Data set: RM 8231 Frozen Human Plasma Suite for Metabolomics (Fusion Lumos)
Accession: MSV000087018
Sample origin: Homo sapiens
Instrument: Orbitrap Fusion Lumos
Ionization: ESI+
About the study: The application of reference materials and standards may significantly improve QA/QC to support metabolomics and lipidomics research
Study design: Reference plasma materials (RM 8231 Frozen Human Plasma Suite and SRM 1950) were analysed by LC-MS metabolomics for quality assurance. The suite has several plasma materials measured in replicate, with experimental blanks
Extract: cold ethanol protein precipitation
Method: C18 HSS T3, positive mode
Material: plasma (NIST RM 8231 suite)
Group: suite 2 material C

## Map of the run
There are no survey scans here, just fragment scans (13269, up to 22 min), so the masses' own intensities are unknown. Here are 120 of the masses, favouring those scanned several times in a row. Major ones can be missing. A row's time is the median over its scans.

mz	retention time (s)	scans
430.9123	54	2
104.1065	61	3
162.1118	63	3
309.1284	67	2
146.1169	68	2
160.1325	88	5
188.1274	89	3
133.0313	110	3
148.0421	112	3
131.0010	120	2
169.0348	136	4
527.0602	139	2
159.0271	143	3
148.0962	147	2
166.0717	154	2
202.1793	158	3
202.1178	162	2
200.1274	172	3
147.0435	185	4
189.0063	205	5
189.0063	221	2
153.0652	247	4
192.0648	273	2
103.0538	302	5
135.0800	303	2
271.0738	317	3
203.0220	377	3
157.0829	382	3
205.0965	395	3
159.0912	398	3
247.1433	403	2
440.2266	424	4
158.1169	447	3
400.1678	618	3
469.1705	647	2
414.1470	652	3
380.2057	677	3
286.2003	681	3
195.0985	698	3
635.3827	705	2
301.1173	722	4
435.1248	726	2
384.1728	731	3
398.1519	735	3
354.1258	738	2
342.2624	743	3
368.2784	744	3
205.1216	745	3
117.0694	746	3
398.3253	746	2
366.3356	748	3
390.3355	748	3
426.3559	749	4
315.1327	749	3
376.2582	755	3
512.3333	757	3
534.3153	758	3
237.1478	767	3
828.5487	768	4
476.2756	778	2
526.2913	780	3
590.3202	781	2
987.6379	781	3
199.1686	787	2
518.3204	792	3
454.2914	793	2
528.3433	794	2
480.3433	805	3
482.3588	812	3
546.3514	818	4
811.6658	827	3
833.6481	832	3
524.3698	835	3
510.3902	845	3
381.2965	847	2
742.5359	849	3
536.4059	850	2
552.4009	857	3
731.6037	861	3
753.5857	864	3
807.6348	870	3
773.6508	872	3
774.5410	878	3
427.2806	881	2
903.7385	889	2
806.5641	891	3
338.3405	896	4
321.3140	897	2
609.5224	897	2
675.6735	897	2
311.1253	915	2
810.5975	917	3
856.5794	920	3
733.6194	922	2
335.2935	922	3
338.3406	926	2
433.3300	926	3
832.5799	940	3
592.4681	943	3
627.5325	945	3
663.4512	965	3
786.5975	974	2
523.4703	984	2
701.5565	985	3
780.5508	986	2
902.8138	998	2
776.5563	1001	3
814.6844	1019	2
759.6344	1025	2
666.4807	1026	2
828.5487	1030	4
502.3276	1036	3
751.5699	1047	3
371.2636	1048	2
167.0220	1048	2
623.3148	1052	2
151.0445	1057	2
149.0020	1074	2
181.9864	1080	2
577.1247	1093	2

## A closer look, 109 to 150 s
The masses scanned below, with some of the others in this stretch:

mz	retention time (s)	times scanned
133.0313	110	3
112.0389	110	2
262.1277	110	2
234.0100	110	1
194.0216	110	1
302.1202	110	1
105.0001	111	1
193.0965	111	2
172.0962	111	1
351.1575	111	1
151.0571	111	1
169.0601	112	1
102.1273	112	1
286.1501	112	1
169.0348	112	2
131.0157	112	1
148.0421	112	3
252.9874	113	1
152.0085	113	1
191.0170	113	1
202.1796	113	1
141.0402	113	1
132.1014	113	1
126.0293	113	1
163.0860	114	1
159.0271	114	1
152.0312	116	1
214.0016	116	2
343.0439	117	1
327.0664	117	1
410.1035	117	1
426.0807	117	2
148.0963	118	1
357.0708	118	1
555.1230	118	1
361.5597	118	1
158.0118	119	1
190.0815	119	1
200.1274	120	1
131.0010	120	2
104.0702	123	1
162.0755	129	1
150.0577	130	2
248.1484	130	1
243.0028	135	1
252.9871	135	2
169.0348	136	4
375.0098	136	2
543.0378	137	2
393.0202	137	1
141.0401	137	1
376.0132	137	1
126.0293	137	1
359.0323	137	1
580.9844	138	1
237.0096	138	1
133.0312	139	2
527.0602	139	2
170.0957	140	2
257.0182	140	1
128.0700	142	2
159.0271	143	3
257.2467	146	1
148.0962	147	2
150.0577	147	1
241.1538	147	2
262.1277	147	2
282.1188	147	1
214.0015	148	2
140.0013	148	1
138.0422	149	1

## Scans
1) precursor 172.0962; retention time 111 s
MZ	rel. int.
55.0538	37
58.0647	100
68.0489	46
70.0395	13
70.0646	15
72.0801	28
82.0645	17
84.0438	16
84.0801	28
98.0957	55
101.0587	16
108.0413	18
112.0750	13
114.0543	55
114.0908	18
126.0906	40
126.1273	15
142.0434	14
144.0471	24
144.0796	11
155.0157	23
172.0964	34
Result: Ion C8H14NO3+, likely [M+H]+ of C8H13NO3; structure open.
Fragment ions: 172.0964 precursor | 126.0906 C7H12NO+ loss of CH2O2 | 114.0908 C6H12NO+ loss of C2H2O2 | 114.0543 C5H8NO2+ loss of C3H6O | 112.0750 C6H10NO+ loss of C2H4O2 | 101.0587 C5H9O2+ loss of C3H5NO | 98.0957 C6H12N+ loss of C2H2O3 | 84.0801 C5H10N+ loss of C3H4O3 | 84.0438 C4H6NO+ loss of C4H8O2 | 82.0645 C5H8N+ loss of C3H6O3 | 72.0801 C4H10N+ loss of C4H4O3 | 70.0646 C4H8N+ loss of C4H6O3 | 68.0489 C4H6N+ loss of C4H8O3 | 58.0647 C3H8N+ loss of C5H6O3 | 55.0538 C4H7+ loss of C4H7NO3

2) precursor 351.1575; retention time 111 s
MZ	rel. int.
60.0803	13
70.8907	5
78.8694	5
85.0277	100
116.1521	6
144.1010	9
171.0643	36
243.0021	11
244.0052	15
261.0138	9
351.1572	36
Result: Best ion formula, uncertain: C14H27N2O6S+.
Candidates for C14H26N2O6S [M+H]+, with the chance of each: CC(CC(=O)OC(CC(=O)[O-])C[N+](C)(C)C)SCC(N)C(=O)O (in silico) 0.12 | none of these 0.88
Fragment ions: 351.1572 precursor | 171.0643 C8H11O4+ loss of C6H16N2O2S | 144.1010 C7H14NO2+ | 85.0277 C4H5O2+ | 60.0803 C3H10N+

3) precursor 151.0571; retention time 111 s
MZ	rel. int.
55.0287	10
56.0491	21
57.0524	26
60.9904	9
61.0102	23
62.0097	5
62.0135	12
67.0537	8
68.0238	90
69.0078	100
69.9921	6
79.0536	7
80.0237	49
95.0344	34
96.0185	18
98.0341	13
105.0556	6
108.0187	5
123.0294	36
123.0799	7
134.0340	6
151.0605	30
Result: Low-mass fragments fit 98.0341 C3H4N3O+, 79.0536 C6H7+, 69.0078 C2HN2O+, 68.0238 C2H2N3+, 67.0537 C5H7+, 56.0491 C3H6N+, 55.0287 C2H3N2+. No confident formula. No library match.

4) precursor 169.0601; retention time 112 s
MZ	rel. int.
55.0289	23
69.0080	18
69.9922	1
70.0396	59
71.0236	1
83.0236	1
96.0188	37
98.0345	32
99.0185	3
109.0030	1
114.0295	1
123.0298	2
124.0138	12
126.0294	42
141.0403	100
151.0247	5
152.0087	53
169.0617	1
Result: Ion formula C7H9N2O3+; adduct and structure open. A better scan would help confirm this.
Fragment ions: 141.0403 C6H7NO3+• | 126.0294 C6H6O3+• | 124.0138 C6H4O3+• | 69.0080 C2HN2O+ loss of C5H8O2 | 55.0289 C2H3N2+ loss of C5H6O3

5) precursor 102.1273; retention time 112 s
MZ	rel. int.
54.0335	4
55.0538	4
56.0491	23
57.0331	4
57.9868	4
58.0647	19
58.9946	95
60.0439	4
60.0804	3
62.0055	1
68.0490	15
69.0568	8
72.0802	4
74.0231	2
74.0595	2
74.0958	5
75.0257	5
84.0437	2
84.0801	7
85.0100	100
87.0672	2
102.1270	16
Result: Ion C6H16N+, likely [M+H]+ of C6H15N; structure open. Much of the strong signal is not assigned to this ion.

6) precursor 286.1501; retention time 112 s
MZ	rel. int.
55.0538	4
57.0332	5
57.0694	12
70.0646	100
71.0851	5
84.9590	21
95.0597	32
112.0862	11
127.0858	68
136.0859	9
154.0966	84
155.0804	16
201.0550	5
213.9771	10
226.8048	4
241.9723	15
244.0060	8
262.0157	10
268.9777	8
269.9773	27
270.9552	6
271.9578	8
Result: Ion C11H20N5O4+, likely [M+H]+ of C11H19N5O4; structure open.
Fragment ions: 155.0804 C7H11N2O2+ loss of C4H9N3O2 | 154.0966 C7H12N3O+ loss of C4H8N2O3 | 136.0859 C7H10N3+ loss of C4H10N2O4 | 127.0858 C6H11N2O+ loss of C5H9N3O3 | 112.0862 C5H10N3+ loss of C6H10N2O4 | 95.0597 C5H7N2+ loss of C6H13N3O4 | 71.0851 C5H11+ | 70.0646 C4H8N+ | 57.0694 C4H9+ | 57.0332 C3H5O+ | 55.0538 C4H7+

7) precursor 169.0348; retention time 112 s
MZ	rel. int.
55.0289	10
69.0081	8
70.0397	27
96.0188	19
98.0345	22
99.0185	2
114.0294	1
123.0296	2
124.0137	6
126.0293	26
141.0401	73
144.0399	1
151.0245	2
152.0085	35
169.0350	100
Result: Neutral formula C5H4N4O3 ([M+H]+); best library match Uric acid, SMILES O=c1[nH]c(=O)c2[nH]c(=O)[nH]c2[nH]1. Class: Organoheterocyclic compounds / Imidazopyrimidines.
Fragment ions: 169.0350 precursor | 151.0245 C5H3N4O2+ loss of H2O | 141.0401 C4H5N4O2+ loss of CO | 126.0293 C4H4N3O2+ loss of HNCO | 124.0137 C4H2N3O2+ loss of CH3NO | 123.0296 C4H3N4O+ loss of CH2O2 | 99.0185 C3H3N2O2+ loss of C2H2N2O | 98.0345 C3H4N3O+ loss of C2HNO2 | 96.0188 C3H2N3O+ loss of C2H3NO2 | 69.0081 C2HN2O+ loss of C3H4N2O2 | 55.0289 C2H3N2+ loss of C3H2N2O3

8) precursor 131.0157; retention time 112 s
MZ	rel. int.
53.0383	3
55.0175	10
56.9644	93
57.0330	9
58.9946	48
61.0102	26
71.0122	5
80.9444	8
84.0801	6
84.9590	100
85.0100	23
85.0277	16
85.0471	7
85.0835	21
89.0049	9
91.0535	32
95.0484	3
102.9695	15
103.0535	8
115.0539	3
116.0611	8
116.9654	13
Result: Best ion formula, uncertain: C5H7O2S+. Much of the strong signal is not assigned to this ion.

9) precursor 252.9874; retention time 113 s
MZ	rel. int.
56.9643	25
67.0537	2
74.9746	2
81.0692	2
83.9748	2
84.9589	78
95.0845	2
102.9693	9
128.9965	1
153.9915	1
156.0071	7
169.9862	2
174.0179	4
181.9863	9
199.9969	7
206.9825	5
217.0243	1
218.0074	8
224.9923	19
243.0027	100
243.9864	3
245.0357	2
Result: Likely calcium adduct ion: CaC6H5N4O5+.

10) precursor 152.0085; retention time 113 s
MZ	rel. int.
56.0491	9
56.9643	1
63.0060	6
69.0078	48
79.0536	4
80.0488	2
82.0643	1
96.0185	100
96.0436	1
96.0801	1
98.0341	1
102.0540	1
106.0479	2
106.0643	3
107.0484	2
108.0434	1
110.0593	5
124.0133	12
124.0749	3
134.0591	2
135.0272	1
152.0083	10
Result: Elutes with scan 7, and the two masses fit one molecule, C5H4N4O3, as [M+H]+ there and [M+H-NH3]+ here. So this ion is probably C5H2N3O3+.
Fragment ions: 152.0083 precursor | 124.0133 C4H2N3O2+ loss of CO | 96.0185 C3H2N3O+ loss of C2O2 | 69.0078 C2HN2O+ loss of C3HNO2

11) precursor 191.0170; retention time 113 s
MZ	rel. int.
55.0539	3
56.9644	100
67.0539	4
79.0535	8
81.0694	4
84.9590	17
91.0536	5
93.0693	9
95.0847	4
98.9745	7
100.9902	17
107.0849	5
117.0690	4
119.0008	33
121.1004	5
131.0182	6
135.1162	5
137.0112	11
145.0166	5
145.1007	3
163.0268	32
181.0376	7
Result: Appears at about the same time as scan 7, and together they fit one molecule, C5H4N4O3, as [M+H]+ there and [M+Na]+ here. The ion is then C5H4N4NaO3+.

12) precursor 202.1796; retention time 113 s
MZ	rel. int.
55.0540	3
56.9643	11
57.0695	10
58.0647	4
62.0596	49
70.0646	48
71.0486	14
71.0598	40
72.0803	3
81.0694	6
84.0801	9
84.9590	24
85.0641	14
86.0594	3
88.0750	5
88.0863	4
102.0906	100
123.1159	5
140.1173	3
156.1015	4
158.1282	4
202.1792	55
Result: Ion C11H24NO2+, likely [M+H]+ of C11H23NO2; structure open.
Candidates for C11H23NO2 [M+H]+, with the chance of each: 4-Hydroxy-1-(2-hydroxyethyl)-2,2,6,6-tetramethylpiperidine, CC1(C)CC(O)CC(C)(C)N1CCO 0.14 | 1-(2-hydroxyethyl)-2,2,5,5-tetramethylpiperidin-4-ol, CC1(C)CN(CCO)C(C)(C)CC1O 0.09 | 1-hydroxy-2,2,6-trimethyl-6-propylpiperidin-4-ol, CCCC1(C)CC(O)CC(C)(C)N1O 0.08 | 1-(1-hydroxyethyl)-2,2,6,6-tetramethylpiperidin-4-ol, CC(O)N1C(C)(C)CC(O)CC1(C)C 0.07 | 2,2-diethyl-1-hydroxy-6,6-dimethylpiperidin-4-ol, CCC1(CC)CC(O)CC(C)(C)N1O 0.04 | none of these 0.58
Fragment ions: 202.1792 precursor | 123.1159 C9H15+ | 102.0906 C5H12NO+ loss of C6H12O | 88.0750 C4H10NO+ loss of C7H14O | 85.0641 C5H9O+ loss of C6H15NO | 84.0801 C5H10N+ loss of C6H14O2 | 81.0694 C6H9+ | 71.0486 C4H7O+ loss of C7H17NO | 70.0646 C4H8N+ loss of C7H16O2 | 62.0596 C2H8NO+ loss of C9H16O | 57.0695 C4H9+ loss of C7H15NO2

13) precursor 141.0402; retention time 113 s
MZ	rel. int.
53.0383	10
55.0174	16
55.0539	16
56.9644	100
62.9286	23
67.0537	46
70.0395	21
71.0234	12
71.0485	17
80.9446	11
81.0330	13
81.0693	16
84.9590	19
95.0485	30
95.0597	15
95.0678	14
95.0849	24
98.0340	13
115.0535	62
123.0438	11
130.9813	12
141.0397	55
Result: Best ion formula, uncertain: C4H5N4O2+. Possibly formed in the source. Much of the strong signal is not assigned to this ion.

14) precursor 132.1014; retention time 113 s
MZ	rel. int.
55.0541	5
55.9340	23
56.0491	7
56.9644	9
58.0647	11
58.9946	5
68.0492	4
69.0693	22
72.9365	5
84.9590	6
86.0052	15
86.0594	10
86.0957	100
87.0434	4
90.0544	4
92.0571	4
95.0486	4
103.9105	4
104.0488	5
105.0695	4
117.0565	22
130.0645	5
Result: [M+H]+ of C6H13NO2; a weak lead is Isoleucine, CCC(C)C(N)C(=O)O or something close to it. Likely class: Carboxylic acids and derivatives.
Fragment ions: 86.0957 C5H12N+ loss of CH2O2 | 86.0594 C4H8NO+ loss of C2H6O | 69.0693 C5H9+ loss of CH5NO2 | 68.0492 C4H6N+ | 58.0647 C3H8N+ loss of C3H6O2 | 56.0491 C3H6N+ loss of C3H8O2 | 55.0541 C4H7+ loss of C2H7NO2

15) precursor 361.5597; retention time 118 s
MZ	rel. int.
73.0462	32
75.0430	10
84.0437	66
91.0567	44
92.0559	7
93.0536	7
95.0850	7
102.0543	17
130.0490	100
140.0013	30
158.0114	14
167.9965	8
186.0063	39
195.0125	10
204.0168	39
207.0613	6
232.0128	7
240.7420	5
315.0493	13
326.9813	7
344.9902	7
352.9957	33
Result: Low-mass fragments fit 130.0490 C5H8NO3+, 102.0543 C4H8NO2+, 95.0850 C7H11+, 93.0536 C3H9O3+, 84.0437 C4H6NO+, 75.0430 C3H7O2+. No confident formula. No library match.

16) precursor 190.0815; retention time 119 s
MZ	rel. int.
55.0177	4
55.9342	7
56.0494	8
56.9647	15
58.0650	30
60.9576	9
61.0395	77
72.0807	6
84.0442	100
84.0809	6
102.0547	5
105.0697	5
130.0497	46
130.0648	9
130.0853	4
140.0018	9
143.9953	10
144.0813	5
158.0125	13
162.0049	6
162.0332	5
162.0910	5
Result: Ion C6H12N3O4+, likely [M+H]+ of C6H11N3O4; structure open. Likely class: Carboxylic acids and derivatives.
Candidates for C6H11N3O4 [M+H]+, with the chance of each: 2-amino-5-(carbamoylamino)-5-oxopentanoic acid, NC(=O)NC(=O)CCC(N)C(=O)O 0.48 | 5-amino-2-(carbamoylamino)-5-oxopentanoic acid, NC(=O)CCC(NC(N)=O)C(=O)O 0.05 | none of these 0.47
Fragment ions: 130.0497 C5H8NO3+ loss of CH4N2O | 102.0547 C4H8NO2+ loss of C2H4N2O2 | 84.0809 C5H10N+ loss of CH2N2O4 | 84.0442 C4H6NO+ loss of C2H6N2O3 | 72.0807 C4H10N+ loss of C2H2N2O4 | 58.0650 C3H8N+ loss of C3H4N2O4 | 56.0494 C3H6N+ loss of C3H6N2O4

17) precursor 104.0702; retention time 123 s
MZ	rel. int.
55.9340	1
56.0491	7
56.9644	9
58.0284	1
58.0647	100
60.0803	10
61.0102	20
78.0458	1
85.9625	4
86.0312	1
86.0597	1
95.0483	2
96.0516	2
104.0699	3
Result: Ion C4H10NO2+, likely [M+H]+ of C4H9NO2; structure open. Likely class: Carboxylic acids and derivatives.
Candidates for C4H9NO2 [M+H]+, with the chance of each: 2-aminobutyric acid, CCC(N)C(=O)O 0.10 | N-Ethylglycine, CCNCC(=O)O 0.03 | Dimethylglycine, CN(C)CC(=O)O 0.03 | none of these 0.84
Fragment ions: 104.0699 precursor | 60.0803 C3H10N+ loss of CO2 | 58.0647 C3H8N+ loss of CH2O2 | 56.0491 C3H6N+ loss of CH4O2

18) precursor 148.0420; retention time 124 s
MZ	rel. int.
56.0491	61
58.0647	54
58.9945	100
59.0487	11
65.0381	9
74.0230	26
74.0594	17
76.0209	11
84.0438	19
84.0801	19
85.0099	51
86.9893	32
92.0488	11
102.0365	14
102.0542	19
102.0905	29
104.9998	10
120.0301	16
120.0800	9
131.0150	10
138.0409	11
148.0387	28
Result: Ion formula C5H10NO2S+; adduct and structure open.
Fragment ions: 131.0150 C5H7O2S+ loss of NH3 | 104.9998 C3H5O2S+ loss of C2H5N | 102.0542 C4H8NO2+ loss of CH2S | 102.0365 C4H8NS+ loss of CH2O2 | 86.9893 C3H3OS+ loss of C2H7NO | 85.0099 C4H5S+ loss of CH5NO2 | 84.0801 C5H10N+ loss of O2S | 84.0438 C4H6NO+ loss of CH4OS | 76.0209 C2H6NS+ loss of C3H4O2 | 74.0594 C3H8NO+ loss of C2H2OS | 74.0230 C2H4NO2+ loss of C3H6S | 65.0381 C5H5+ | 59.0487 C3H7O+ loss of C2H3NOS | 58.9945 C2H3S+ loss of C3H7NO2 | 58.0647 C3H8N+ loss of C2H2O2S | 56.0491 C3H6N+ loss of C2H4O2S

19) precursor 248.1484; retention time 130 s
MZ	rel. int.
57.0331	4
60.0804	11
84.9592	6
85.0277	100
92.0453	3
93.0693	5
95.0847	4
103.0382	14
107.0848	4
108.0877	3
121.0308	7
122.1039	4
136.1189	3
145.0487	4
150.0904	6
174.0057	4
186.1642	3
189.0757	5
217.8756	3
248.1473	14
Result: [M+H]+ of CAR 4:0;O, C11H21NO5 (rule-based lipid annotation).
Fragment ions: 248.1473 precursor | 150.0904 C9H12NO+ | 107.0848 C8H11+ | 103.0382 C4H7O3+ loss of C7H15NO2 | 93.0693 C7H9+ | 85.0277 C4H5O2+ loss of C7H17NO3 | 60.0804 C3H10N+ loss of C8H12O5 | 57.0331 C3H5O+ loss of C8H17NO4

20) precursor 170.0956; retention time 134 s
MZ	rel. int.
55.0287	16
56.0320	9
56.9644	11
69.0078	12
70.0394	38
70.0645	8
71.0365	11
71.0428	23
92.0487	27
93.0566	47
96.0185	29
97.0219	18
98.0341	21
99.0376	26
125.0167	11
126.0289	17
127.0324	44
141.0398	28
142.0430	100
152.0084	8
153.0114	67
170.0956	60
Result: Ion formula C12H12N+; adduct and structure open. Much of the strong signal is not assigned to this ion.

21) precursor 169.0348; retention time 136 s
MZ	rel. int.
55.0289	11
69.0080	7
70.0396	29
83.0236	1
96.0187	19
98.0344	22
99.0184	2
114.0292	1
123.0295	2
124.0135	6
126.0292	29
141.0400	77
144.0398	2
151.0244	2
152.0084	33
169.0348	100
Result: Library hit: Uric acid; C5H4N4O3; [M+H]+; O=c1[nH]c(=O)c2[nH]c(=O)[nH]c2[nH]1. (Imidazopyrimidines).
Fragment ions: 169.0348 precursor | 151.0244 C5H3N4O2+ loss of H2O | 141.0400 C4H5N4O2+ loss of CO | 126.0292 C4H4N3O2+ loss of HNCO | 124.0135 C4H2N3O2+ loss of CH3NO | 123.0295 C4H3N4O+ loss of CH2O2 | 99.0184 C3H3N2O2+ loss of C2H2N2O | 98.0344 C3H4N3O+ loss of C2HNO2 | 96.0187 C3H2N3O+ loss of C2H3NO2 | 69.0080 C2HN2O+ loss of C3H4N2O2 | 55.0289 C2H3N2+ loss of C3H2N2O3

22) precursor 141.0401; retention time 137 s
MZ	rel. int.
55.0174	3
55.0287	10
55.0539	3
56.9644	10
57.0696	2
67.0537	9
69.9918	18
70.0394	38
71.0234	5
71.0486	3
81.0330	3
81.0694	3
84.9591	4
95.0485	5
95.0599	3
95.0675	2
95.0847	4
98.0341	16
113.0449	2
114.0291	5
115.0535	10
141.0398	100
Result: Ion formula C4H5N4O2+; adduct and structure open. Possibly formed in the source.
Fragment ions: 141.0398 precursor | 114.0291 C3H4N3O2+ loss of HCN | 98.0341 C3H4N3O+ loss of HNCO | 71.0234 C2H3N2O+ loss of C2H2N2O | 69.9918 C2NO2+ loss of C2H5N3 | 55.0287 C2H3N2+ loss of C2H2N2O2

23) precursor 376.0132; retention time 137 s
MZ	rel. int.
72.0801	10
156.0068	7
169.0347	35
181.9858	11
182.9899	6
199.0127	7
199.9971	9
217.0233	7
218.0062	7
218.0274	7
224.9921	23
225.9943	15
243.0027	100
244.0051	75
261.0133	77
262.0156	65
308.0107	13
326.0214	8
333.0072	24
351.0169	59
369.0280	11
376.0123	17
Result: Neutral losses: HNCO to 333.0072. Low-mass fragments fit 72.0801 C4H10N+. No confident formula. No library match.

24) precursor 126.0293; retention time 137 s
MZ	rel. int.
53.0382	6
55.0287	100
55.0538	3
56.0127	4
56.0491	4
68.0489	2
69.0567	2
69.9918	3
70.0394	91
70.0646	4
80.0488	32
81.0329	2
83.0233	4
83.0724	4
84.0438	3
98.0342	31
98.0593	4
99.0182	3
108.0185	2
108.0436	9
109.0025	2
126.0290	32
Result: Ion formula C4H4N3O2+; adduct and structure open. Possibly formed in the source.
Fragment ions: 126.0290 precursor | 98.0342 C3H4N3O+ loss of CO | 55.0287 C2H3N2+ loss of C2HNO2

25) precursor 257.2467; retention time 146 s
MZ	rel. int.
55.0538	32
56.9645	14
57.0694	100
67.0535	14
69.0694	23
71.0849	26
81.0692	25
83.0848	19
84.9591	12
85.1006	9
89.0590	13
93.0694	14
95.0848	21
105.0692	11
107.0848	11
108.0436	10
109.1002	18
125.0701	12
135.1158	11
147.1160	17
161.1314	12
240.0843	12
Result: Ion C16H33O2+, likely [M+H]+ of C16H32O2; structure open.
Candidates for C16H32O2 [M+H]+, with the chance of each: Palmitic acid, CCCCCCCCCCCCCCCC(=O)O 0.20 | none of these 0.80
Fragment ions: 135.1158 C10H15+ | 109.1002 C8H13+ | 107.0848 C8H11+ | 95.0848 C7H11+ | 93.0694 C7H9+ | 85.1006 C6H13+ loss of C10H20O2 | 83.0848 C6H11+ loss of C10H22O2 | 81.0692 C6H9+ | 71.0849 C5H11+ loss of C11H22O2 | 69.0694 C5H9+ loss of C11H24O2 | 67.0535 C5H7+ | 57.0694 C4H9+ | 55.0538 C4H7+

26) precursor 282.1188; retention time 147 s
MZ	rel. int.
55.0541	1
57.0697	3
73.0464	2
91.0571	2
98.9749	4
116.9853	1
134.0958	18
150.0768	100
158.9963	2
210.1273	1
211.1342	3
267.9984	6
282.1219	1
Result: Ion formula C11H16N5O4+; adduct and structure open. Likely class: Purine nucleosides.
Fragment ions: 150.0768 C6H8N5+ loss of C5H8O4 | 134.0958 C9H12N+ loss of C2H4N4O4

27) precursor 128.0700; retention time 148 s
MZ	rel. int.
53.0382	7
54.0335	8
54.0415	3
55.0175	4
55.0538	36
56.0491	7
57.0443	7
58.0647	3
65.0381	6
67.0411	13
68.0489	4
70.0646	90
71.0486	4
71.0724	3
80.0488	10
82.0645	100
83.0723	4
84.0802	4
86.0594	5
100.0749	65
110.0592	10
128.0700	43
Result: Ion formula C6H10NO2+; adduct and structure open.
Fragment ions: 128.0700 precursor | 110.0592 C6H8NO+ loss of H2O | 100.0749 C5H10NO+ loss of CO | 86.0594 C4H8NO+ loss of C2H2O | 82.0645 C5H8N+ loss of CH2O2 | 80.0488 C5H6N+ loss of CH4O2 | 70.0646 C4H8N+ loss of C2H2O2 | 68.0489 C4H6N+ loss of C2H4O2 | 65.0381 C5H5+ loss of CH5NO2 | 56.0491 C3H6N+ loss of C3H4O2 | 55.0538 C4H7+ loss of C2H3NO2 | 55.0175 C3H3O+ loss of C3H7NO | 54.0335 C3H4N+ loss of C3H6O2 | 53.0382 C4H5+ loss of C2H5NO2

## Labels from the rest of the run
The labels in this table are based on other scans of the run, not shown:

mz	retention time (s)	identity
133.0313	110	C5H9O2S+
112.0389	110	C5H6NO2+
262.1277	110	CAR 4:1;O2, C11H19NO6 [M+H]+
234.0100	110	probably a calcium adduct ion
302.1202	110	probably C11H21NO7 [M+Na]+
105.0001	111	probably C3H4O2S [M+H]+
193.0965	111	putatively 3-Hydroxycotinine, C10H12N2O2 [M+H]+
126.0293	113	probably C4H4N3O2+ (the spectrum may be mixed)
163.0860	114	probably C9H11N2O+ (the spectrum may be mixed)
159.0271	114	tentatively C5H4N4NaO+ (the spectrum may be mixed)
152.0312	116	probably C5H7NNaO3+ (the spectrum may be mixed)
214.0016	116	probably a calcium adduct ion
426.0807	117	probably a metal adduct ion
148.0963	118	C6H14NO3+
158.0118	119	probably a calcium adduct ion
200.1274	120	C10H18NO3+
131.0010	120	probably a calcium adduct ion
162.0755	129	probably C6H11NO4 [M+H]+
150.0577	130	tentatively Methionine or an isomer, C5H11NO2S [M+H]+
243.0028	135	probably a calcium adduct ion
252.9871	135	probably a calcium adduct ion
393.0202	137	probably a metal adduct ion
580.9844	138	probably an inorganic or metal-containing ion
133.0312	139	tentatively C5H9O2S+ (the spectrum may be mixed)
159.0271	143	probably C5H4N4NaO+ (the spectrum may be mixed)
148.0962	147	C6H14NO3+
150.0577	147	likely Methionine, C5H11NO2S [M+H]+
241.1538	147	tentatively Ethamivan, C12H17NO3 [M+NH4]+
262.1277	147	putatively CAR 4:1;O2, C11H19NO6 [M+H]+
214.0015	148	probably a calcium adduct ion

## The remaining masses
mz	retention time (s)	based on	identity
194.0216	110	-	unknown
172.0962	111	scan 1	probably C8H13NO3 [M+H]+
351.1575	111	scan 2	tentatively C14H27N2O6S+
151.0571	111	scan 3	unknown
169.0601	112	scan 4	probably C7H9N2O3+
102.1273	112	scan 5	probably C6H15N [M+H]+ (the spectrum may be mixed)
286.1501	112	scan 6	probably C11H19N5O4 [M+H]+
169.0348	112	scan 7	putatively Uric acid, C5H4N4O3 [M+H]+
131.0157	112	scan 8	tentatively C5H7O2S+ (the spectrum may be mixed)
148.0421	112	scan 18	C5H10NO2S+
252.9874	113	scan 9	probably a calcium adduct ion
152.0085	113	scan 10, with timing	probably [M+H-NH3]+ of the molecule that gives 169.0348 (putatively Uric acid)
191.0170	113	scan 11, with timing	probably [M+Na]+ of the molecule that gives 169.0348 (putatively Uric acid)
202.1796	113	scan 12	probably C11H23NO2 [M+H]+
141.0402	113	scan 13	tentatively C4H5N4O2+ (the spectrum may be mixed)
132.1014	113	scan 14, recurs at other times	tentatively Isoleucine or an isomer, C6H13NO2 [M+H]+ (perhaps background, or a peak's tail)
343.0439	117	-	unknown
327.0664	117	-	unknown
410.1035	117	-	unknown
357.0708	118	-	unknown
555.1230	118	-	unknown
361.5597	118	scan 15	unknown
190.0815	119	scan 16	probably C6H11N3O4 [M+H]+
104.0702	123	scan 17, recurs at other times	probably C4H9NO2 [M+H]+ (perhaps background, or a peak's tail)
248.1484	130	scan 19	CAR 4:0;O, C11H21NO5 [M+H]+
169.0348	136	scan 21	putatively Uric acid, C5H4N4O3 [M+H]+
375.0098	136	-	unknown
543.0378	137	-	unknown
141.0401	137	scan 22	C4H5N4O2+
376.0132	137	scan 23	unknown
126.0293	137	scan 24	C4H4N3O2+
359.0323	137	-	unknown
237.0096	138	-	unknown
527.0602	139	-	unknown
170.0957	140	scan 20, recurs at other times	probably C12H12N+ (the spectrum may be mixed) (perhaps background, or a peak's tail)
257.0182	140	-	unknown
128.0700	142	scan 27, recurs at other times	C6H10NO2+ (perhaps background, or a peak's tail)
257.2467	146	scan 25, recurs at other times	probably C16H32O2 [M+H]+ (perhaps background, or a peak's tail)
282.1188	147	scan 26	C11H16N5O4+
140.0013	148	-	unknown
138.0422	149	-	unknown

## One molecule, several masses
- At 112 s, 3 masses probably come from one molecule, putatively Uric acid (C5H4N4O3): 169.0348 [M+H]+, 191.0170 [M+Na]+ and 152.0085 [M+H-NH3]+.